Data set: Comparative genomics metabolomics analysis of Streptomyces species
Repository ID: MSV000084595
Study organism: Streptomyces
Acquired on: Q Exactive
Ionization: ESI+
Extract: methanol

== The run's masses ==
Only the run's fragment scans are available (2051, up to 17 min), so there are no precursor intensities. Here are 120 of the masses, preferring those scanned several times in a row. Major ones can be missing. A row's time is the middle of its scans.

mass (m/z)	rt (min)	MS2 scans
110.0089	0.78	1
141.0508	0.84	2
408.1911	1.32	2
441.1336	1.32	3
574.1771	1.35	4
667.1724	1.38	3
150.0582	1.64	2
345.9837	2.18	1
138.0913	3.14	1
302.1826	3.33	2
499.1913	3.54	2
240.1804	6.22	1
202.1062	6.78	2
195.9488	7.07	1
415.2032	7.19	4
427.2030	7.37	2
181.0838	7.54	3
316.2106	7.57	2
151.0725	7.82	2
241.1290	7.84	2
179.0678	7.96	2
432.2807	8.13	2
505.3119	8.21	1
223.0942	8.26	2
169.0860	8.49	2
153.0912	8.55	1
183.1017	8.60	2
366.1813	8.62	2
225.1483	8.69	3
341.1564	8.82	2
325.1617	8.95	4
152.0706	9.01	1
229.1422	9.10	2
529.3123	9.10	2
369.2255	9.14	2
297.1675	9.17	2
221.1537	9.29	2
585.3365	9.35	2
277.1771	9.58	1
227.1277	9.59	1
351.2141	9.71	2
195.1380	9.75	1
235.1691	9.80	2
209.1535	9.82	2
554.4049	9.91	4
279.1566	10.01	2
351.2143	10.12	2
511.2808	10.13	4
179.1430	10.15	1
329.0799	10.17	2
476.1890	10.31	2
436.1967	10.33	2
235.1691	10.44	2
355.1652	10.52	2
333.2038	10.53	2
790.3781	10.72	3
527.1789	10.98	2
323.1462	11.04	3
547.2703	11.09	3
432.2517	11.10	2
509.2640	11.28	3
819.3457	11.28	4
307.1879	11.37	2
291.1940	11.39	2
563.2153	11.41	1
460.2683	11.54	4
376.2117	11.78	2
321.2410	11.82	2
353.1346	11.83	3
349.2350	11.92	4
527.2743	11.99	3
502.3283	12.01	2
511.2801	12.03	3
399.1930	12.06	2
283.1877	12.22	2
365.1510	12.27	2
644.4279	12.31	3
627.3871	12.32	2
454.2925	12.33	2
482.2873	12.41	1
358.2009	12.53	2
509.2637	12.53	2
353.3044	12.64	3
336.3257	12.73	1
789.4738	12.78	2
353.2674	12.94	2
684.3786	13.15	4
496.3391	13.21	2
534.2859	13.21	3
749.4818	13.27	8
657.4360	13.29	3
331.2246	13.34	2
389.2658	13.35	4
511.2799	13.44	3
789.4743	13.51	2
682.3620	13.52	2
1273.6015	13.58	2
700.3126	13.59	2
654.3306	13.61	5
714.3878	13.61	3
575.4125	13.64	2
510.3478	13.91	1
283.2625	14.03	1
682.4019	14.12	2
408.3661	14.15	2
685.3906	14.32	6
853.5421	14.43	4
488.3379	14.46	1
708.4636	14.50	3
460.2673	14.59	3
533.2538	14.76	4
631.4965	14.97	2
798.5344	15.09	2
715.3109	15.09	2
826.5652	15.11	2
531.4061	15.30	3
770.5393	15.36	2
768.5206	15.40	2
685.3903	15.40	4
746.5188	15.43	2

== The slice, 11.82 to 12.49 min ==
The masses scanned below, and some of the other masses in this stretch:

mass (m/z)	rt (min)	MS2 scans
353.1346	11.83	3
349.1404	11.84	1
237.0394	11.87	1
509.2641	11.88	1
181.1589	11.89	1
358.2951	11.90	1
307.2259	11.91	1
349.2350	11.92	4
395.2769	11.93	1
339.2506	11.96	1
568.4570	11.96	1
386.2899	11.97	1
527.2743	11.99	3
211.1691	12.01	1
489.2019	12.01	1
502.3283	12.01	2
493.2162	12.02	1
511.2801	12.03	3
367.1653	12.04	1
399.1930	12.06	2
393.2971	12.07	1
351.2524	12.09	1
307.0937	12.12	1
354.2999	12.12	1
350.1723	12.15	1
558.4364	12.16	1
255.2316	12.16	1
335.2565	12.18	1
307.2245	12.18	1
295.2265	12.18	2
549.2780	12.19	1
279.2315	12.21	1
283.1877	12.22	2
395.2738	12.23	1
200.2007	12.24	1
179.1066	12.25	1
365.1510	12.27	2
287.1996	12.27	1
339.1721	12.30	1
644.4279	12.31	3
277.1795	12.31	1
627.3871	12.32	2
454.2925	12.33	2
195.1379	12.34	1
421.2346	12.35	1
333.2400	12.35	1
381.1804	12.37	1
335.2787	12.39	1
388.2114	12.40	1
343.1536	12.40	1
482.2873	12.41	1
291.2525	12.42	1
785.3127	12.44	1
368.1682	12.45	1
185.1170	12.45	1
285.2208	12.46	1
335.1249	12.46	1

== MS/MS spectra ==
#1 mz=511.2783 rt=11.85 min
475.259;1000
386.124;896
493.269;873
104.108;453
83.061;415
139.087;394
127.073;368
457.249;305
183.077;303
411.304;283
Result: Likely formula C29H38N2O6 ([M+H]+, ion C29H39N2O6+).
Annotated peaks:
83.061 = C4H7N2+
104.108 = C5H14NO+
139.087 = C7H11N2O+
183.077 = C8H11N2O3+
457.249 = C29H33N2O3+ (3 H2O lost)
475.259 = C29H35N2O4+ (2 H2O lost)
493.269 = C29H37N2O5+ (H2O lost)

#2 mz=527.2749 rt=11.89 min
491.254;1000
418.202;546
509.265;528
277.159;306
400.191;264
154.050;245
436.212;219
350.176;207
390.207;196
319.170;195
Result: Likely formula C29H38N2O7 ([M+H]+, ion C29H39N2O7+).
Annotated peaks:
154.050 = C7H8NO3+
277.159 = C20H21O+
319.170 = C22H23O2+
350.176 = C22H24NO3+
390.207 = C25H28NO3+
400.191 = C26H26NO3+
418.202 = C26H28NO4+
436.212 = C26H30NO5+ (C3H9NO2 lost)
491.254 = C29H35N2O5+ (2 H2O lost)
509.265 = C29H37N2O6+ (H2O lost)
Chance of each structure for C29H38N2O7 [M+H]+:
10-epi-hydroxymaltophilin, CCC1CC2CC3C4CC=CC(=O)NCCC(O)C5NC(=O)C(=C(O)C=CC4CC(=O)C3C2(O)C1C)C5=O: 18%
something else: 82%

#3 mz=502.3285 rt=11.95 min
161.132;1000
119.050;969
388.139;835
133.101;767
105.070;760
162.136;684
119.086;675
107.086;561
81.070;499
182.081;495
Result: By mass alone: 161.132 C12H17+, 133.101 C10H13+, 119.086 C9H11+, 107.086 C8H11+, 105.070 C8H9+, 81.070 C6H9+. No confident formula. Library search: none.

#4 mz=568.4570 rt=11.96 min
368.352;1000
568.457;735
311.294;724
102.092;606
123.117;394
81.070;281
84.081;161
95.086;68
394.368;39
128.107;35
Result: Ion formula C33H62NO6+; adduct and structure open. Likely class: Fatty Acyls.
Annotated peaks:
81.070 = C6H9+
84.081 = C5H10N+
95.086 = C7H11+
102.092 = C5H12NO+
123.117 = C9H15+
311.294 = C20H39O2+
368.352 = C23H46NO2+
568.457 = precursor

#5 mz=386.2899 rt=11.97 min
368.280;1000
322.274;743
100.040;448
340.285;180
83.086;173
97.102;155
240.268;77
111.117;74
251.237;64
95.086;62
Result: Likely formula C21H39NO5 ([M+H]+, ion C21H40NO5+).
Annotated peaks:
83.086 = C6H11+
95.086 = C7H11+
97.102 = C7H13+
100.040 = C4H6NO2+
111.117 = C8H15+
240.268 = C16H34N+
251.237 = C17H31O+
322.274 = C20H36NO2+ (CH2O2 + H2O lost)
340.285 = C20H38NO3+ (CH2O2 lost)
368.280 = C21H38NO4+ (H2O lost)

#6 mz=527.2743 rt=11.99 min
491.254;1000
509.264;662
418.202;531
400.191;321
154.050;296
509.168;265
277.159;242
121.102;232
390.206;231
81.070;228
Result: Likely formula C29H38N2O7 ([M+H]+, ion C29H39N2O7+).
Annotated peaks:
81.070 = C6H9+
121.102 = C9H13+
154.050 = C7H8NO3+
277.159 = C20H21O+
390.206 = C22H30O6+•
400.191 = C26H26NO3+
418.202 = C26H28NO4+
491.254 = C29H35N2O5+ (2 H2O lost)
Chance of each structure for C29H38N2O7 [M+H]+:
10-epi-hydroxymaltophilin, CCC1CC2CC3C4CC=CC(=O)NCCC(O)C5NC(=O)C(=C(O)C=CC4CC(=O)C3C2(O)C1C)C5=O: 18%
something else: 82%

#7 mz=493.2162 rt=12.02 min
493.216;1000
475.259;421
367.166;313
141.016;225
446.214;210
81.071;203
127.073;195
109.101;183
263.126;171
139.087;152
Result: Likely formula C22H34N2O9 ([M+Na]+, ion C22H34N2NaO9+).
Annotated peaks:
81.071 = C6H9+
109.101 = C8H13+
127.073 = C5H12NaO2+
139.087 = C7H11N2O+
141.016 = C4H6NaO4+
263.126 = C13H20NaO4+
367.166 = C21H23N2O4+
493.216 = precursor

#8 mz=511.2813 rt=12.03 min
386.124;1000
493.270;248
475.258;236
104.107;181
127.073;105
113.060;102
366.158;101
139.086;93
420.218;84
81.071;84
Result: Likely formula C29H38N2O6 ([M+H]+, ion C29H39N2O6+).

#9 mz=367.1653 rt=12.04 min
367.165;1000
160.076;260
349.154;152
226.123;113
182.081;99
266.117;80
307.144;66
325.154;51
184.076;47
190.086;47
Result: Ion formula C21H23N2O4+; adduct and structure open.
Annotated peaks:
160.076 = C10H10NO+
182.081 = C9H12NO3+
184.076 = C12H10NO+
190.086 = C11H12NO2+
226.123 = C15H16NO+
266.117 = C17H16NO2+
307.144 = C19H19N2O2+ (C2H4O2 lost)
325.154 = C19H21N2O3+ (C2H2O lost)
349.154 = C21H21N2O3+ (H2O lost)
367.165 = precursor

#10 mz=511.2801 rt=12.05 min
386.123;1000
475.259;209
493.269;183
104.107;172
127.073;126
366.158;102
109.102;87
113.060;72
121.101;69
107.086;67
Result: Likely formula C29H38N2O6 ([M+H]+, ion C29H39N2O6+). Much of the strong signal is not assigned to this ion.

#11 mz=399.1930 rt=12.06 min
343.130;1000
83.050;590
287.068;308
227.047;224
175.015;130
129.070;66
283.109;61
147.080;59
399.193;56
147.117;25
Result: Neutral losses: C4H8 to 343.130. Candidate ion formulas, none certain: C20H32O6P+, score 0.59; C25H28NaO3+, score 0.12. The first would be C20H31O6P as [M+H]+. Under C20H32O6P+: assigned ions: 343.130 C16H24O6P+, 287.068 C12H16O6P+, 283.109 C14H20O4P+, 227.047 C10H12O4P+, 175.015 C6H8O4P+, 147.080 C10H11O+, 129.070 C10H9+, 83.050 C5H7O+. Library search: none. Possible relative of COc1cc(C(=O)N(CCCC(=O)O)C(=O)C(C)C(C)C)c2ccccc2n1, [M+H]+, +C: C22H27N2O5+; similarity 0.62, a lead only.

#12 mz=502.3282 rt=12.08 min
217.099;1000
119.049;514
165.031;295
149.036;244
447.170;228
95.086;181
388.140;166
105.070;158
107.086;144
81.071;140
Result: By mass alone: 107.086 C8H11+, 105.070 C8H9+, 95.086 C7H11+, 81.071 C6H9+. Candidate ion formulas, none certain: C24H50NNaO6P+, score 0.14. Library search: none.

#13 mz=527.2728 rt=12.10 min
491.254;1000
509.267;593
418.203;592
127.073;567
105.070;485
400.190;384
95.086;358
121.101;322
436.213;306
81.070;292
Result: Tentative composition C29H39N2O7+. This scan alone may not settle the call.
Annotated peaks:
81.070 = C6H9+
95.086 = C7H11+
105.070 = C8H9+
121.101 = C9H13+
400.190 = C23H28O6+•
418.203 = C26H28NO4+
436.213 = C26H30NO5+ (C3H9NO2 lost)
491.254 = C29H35N2O5+ (2 H2O lost)
509.267 = C29H37N2O6+ (H2O lost)

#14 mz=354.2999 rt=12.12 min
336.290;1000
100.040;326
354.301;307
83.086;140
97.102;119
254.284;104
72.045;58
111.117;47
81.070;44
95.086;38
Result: Likely formula C21H39NO3 ([M+H]+, ion C21H40NO3+). Likely class: Fatty Acyls.
Annotated peaks:
72.045 = C3H6NO+
81.070 = C6H9+
83.086 = C6H11+
97.102 = C7H13+
100.040 = C4H6NO2+
111.117 = C8H15+
254.284 = C17H36N+
336.290 = C21H38NO2+ (H2O lost)
354.301 = precursor
Chance of each structure for C21H39NO3 [M+H]+:
CCCCCCCCC=CCCCCCCCNC(=O)CCC(=O)O (in silico): 20%
something else: 80%

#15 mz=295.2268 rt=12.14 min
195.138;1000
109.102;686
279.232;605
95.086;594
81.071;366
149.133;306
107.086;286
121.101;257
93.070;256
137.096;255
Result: Ion formula C18H31O3+; adduct and structure open.
Annotated peaks:
81.071 = C6H9+
93.070 = C7H9+
95.086 = C7H11+
107.086 = C8H11+
109.102 = C8H13+
121.101 = C9H13+
137.096 = C9H13O+
149.133 = C11H17+
195.138 = C12H19O2+

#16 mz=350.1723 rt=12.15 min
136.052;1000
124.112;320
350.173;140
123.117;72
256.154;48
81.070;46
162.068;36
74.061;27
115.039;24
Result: By mass alone: 124.112 C8H14N+, 123.117 C9H15+. Candidate ion formulas, none certain: C15H29NO6P+, score 0.20. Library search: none.

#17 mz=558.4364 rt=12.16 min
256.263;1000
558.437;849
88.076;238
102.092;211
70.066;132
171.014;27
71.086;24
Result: Formula only (level 4): ion C31H60NO7+; adduct uncertain.
Annotated peaks:
70.066 = C4H8N+
88.076 = C4H10NO+
102.092 = C5H12NO+
256.263 = C16H34NO+
558.437 = precursor

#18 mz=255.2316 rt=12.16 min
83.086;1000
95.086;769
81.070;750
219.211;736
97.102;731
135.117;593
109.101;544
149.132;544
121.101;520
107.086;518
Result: Ion formula C16H31O2+; adduct and structure open. Likely class: Fatty Acyls.
Annotated peaks:
81.070 = C6H9+
83.086 = C6H11+
95.086 = C7H11+
97.102 = C7H13+
107.086 = C8H11+
109.101 = C8H13+
121.101 = C9H13+
135.117 = C10H15+
219.211 = C16H27+ (2 H2O lost)

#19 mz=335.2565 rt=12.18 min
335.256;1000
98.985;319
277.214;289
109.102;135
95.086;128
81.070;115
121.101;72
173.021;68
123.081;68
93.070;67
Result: By mass alone: 123.081 C8H11O+, 121.101 C9H13+, 109.102 C8H13+, 95.086 C7H11+, 93.070 C7H9+, 81.070 C6H9+. No confident formula. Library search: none.

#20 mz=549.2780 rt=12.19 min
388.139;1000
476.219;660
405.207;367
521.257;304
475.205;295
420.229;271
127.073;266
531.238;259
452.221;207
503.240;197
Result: No confident formula. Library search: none.

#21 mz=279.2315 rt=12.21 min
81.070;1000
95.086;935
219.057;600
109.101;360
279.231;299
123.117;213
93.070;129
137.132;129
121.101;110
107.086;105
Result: Ion formula C18H31O2+; adduct and structure open.
Annotated peaks:
81.070 = C6H9+
93.070 = C7H9+
95.086 = C7H11+
107.086 = C8H11+
109.101 = C8H13+
121.101 = C9H13+
123.117 = C9H15+
137.132 = C10H17+
279.231 = precursor

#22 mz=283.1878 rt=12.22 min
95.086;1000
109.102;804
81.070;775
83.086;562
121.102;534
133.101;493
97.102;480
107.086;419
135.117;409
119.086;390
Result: By mass alone: 97.102 C7H13+, 83.086 C6H11+, 81.070 C6H9+. Candidate ion formulas, none certain: C14H28NaO4+, score 0.10. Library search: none.

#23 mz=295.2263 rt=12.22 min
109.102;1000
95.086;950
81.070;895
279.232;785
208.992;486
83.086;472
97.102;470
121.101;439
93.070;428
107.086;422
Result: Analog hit: FA 18:2;O | [M+H]+ | delta -2.0157 | -H2. That gives C18H30O3 ([M+H]+). The scaffold is a hypothesis.
Annotated peaks:
81.070 = C6H9+
83.086 = C6H11+
93.070 = C7H9+
95.086 = C7H11+
97.102 = C7H13+
107.086 = C8H11+
109.102 = C8H13+
121.101 = C9H13+

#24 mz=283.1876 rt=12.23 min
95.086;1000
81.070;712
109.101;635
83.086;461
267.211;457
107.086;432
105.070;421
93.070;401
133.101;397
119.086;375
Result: By mass alone: 83.086 C6H11+, 81.070 C6H9+. No confident formula. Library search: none.

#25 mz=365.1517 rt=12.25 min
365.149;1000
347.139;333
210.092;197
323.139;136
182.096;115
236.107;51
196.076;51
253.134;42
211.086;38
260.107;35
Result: No confident formula. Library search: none.

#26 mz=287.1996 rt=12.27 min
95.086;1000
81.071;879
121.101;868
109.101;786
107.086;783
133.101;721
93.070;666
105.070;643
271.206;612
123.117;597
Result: Ion formula C19H27O2+; adduct and structure open.
Annotated peaks:
81.071 = C6H9+
93.070 = C7H9+
95.086 = C7H11+
105.070 = C8H9+
107.086 = C8H11+
109.101 = C8H13+
121.101 = C9H13+
123.117 = C9H15+
133.101 = C10H13+

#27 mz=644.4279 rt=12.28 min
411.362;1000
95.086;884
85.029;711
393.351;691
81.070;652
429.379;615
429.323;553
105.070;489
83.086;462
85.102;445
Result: By mass alone: 105.070 C8H9+, 95.086 C7H11+, 85.102 C6H13+, 85.029 C4H5O2+, 83.086 C6H11+, 81.070 C6H9+. No confident formula. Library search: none.

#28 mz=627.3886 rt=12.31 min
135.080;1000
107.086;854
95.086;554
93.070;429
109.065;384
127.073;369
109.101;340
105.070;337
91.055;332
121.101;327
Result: Ion C37H55O8+; neutral C37H54O8, RDBE 11; structure open.
Annotated peaks:
91.055 = C7H7+
93.070 = C7H9+
95.086 = C7H11+
105.070 = C8H9+
107.086 = C8H11+
109.065 = C7H9O+
109.101 = C8H13+
121.101 = C9H13+
135.080 = C9H11O+

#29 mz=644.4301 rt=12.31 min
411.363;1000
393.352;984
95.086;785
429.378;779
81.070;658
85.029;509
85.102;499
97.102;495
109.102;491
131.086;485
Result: By mass alone: 131.086 C10H11+, 109.102 C8H13+, 97.102 C7H13+, 95.086 C7H11+, 85.102 C6H13+, 85.029 C4H5O2+, 81.070 C6H9+. Candidate ion formulas, none certain: C41H58NO5+, score 0.46. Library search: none.

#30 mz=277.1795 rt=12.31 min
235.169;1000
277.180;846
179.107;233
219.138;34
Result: Ion formula C17H25O3+; adduct and structure open.
Annotated peaks:
179.107 = C11H15O2+ (C6H10O lost)
235.169 = C15H23O2+ (C2H2O lost)
277.180 = precursor

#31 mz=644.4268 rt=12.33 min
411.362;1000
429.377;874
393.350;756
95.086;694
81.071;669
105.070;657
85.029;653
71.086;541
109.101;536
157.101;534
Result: By mass alone: 157.101 C12H13+, 109.101 C8H13+, 105.070 C8H9+, 95.086 C7H11+, 85.029 C4H5O2+, 81.071 C6H9+, 71.086 C5H11+. No confident formula. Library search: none.

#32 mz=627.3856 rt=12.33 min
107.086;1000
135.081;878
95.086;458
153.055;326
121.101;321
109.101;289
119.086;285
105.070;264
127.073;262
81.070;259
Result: By mass alone: 153.055 C8H9O3+, 135.081 C9H11O+, 121.101 C9H13+, 119.086 C9H11+, 109.101 C8H13+, 107.086 C8H11+, 105.070 C8H9+, 95.086 C7H11+, 81.070 C6H9+. Candidate ion formulas, none certain: C35H56NaO8+, score 0.12. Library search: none.

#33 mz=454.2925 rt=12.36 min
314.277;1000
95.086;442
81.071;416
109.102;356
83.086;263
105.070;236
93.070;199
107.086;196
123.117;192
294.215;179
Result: Tentative composition C21H45NO7P+.
Annotated peaks:
81.071 = C6H9+
83.086 = C6H11+
93.070 = C7H9+
95.086 = C7H11+
105.070 = C8H9+
107.086 = C8H11+
109.102 = C8H13+
123.117 = C9H15+

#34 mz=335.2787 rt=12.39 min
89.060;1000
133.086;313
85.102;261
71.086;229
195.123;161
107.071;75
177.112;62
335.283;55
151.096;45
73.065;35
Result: Tentatively 2-[2-[2-(2-decoxyethoxy)ethoxy]ethoxy]ethanol, CCCCCCCCCCOCCOCCOCCOCCO or a related isomer (C18H38O5, [M+H]+). Likely class: Organooxygen compounds.
Annotated peaks:
71.086 = C5H11+
85.102 = C6H13+
107.071 = C4H11O3+
151.096 = C6H15O4+
195.123 = C8H19O5+
335.283 = precursor

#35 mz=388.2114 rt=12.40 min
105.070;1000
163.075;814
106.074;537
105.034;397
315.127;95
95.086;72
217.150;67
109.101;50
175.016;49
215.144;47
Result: Tentative composition C22H30NO5+.
Annotated peaks:
95.086 = C7H11+
105.034 = C7H5O+
105.070 = C8H9+
109.101 = C8H13+
163.075 = C10H11O2+
215.144 = C15H19O+
Chance of each structure for C22H26O5 [M+NH4]+:
CCCCCC(=O)C=CC1C(OC(=O)c2ccccc2)CC2OC(=O)CC21: 29%
something else: 71%

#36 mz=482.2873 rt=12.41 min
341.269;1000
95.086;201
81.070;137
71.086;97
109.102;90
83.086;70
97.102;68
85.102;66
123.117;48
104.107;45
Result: Ion formula C22H45NO8P+; adduct and structure open. Likely class: Glycerophospholipids.
Annotated peaks:
71.086 = C5H11+
81.070 = C6H9+
83.086 = C6H11+
85.102 = C6H13+
95.086 = C7H11+
97.102 = C7H13+
104.107 = C5H14NO+
109.102 = C8H13+
123.117 = C9H15+
341.269 = C20H37O4+

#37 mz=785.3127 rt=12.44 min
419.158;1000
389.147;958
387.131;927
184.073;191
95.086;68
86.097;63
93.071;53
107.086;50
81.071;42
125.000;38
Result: By mass alone: 107.086 C8H11+, 95.086 C7H11+, 93.071 C7H9+. No confident formula. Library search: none.

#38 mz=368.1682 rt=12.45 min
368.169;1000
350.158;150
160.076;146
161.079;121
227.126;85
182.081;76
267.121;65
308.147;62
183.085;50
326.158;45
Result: Neutral losses: H2O to 350.158, C2H2O to 326.158, C2H4O2 to 308.147. No confident formula. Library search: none.

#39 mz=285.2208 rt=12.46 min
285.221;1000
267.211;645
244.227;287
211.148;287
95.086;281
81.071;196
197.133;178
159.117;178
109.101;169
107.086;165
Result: Neutral losses: H2O to 267.211. By mass alone: 159.117 C12H15+, 109.101 C8H13+, 107.086 C8H11+, 95.086 C7H11+, 81.071 C6H9+. No confident formula. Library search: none.

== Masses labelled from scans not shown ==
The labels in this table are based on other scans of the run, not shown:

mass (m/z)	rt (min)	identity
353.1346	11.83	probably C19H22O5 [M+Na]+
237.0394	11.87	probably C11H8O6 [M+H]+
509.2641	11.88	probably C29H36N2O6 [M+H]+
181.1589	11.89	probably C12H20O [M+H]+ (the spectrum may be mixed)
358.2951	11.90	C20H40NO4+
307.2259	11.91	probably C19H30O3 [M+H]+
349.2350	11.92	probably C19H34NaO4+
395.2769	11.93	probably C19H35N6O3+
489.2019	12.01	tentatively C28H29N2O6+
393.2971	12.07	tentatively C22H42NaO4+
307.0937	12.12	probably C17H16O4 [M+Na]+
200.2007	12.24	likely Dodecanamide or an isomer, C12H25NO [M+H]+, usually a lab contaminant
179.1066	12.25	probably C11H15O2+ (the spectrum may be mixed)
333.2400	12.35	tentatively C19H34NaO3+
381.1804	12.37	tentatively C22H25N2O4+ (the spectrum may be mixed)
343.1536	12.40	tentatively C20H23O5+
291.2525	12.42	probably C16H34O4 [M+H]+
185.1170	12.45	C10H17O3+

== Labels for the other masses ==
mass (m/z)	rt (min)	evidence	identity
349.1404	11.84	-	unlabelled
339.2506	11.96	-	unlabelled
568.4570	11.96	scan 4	C33H62NO6+
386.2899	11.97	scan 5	probably C21H39NO5 [M+H]+
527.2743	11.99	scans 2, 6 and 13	probably C29H38N2O7 [M+H]+
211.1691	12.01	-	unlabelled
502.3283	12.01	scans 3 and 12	unlabelled
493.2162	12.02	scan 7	probably C22H34N2O9 [M+Na]+
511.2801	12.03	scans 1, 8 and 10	probably C29H38N2O6 [M+H]+
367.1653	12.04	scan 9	C21H23N2O4+
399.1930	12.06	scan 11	unlabelled
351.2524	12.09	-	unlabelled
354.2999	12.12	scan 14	probably C21H39NO3 [M+H]+
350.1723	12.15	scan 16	unlabelled
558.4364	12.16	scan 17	C31H60NO7+
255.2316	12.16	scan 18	C16H31O2+
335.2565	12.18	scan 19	unlabelled
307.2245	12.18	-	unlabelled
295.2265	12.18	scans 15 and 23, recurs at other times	probably C18H30O3 [M+H]+ (perhaps background, or a peak's tail)
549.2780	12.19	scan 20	unlabelled
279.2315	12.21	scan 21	C18H31O2+
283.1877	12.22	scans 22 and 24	unlabelled
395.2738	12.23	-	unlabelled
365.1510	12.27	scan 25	unlabelled
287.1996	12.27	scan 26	C19H27O2+
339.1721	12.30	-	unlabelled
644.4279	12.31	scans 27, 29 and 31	unlabelled
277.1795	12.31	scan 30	C17H25O3+
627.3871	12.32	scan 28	C37H55O8+
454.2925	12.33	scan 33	tentatively C21H45NO7P+
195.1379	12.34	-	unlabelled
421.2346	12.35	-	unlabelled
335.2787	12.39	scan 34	tentatively 2-[2-[2-(2-decoxyethoxy)ethoxy]ethoxy]ethanol or an isomer, C18H38O5 [M+H]+, usually a lab contaminant
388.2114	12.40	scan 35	tentatively C22H30NO5+
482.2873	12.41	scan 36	C22H45NO8P+
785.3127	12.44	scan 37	unlabelled
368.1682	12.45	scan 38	unlabelled
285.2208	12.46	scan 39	unlabelled
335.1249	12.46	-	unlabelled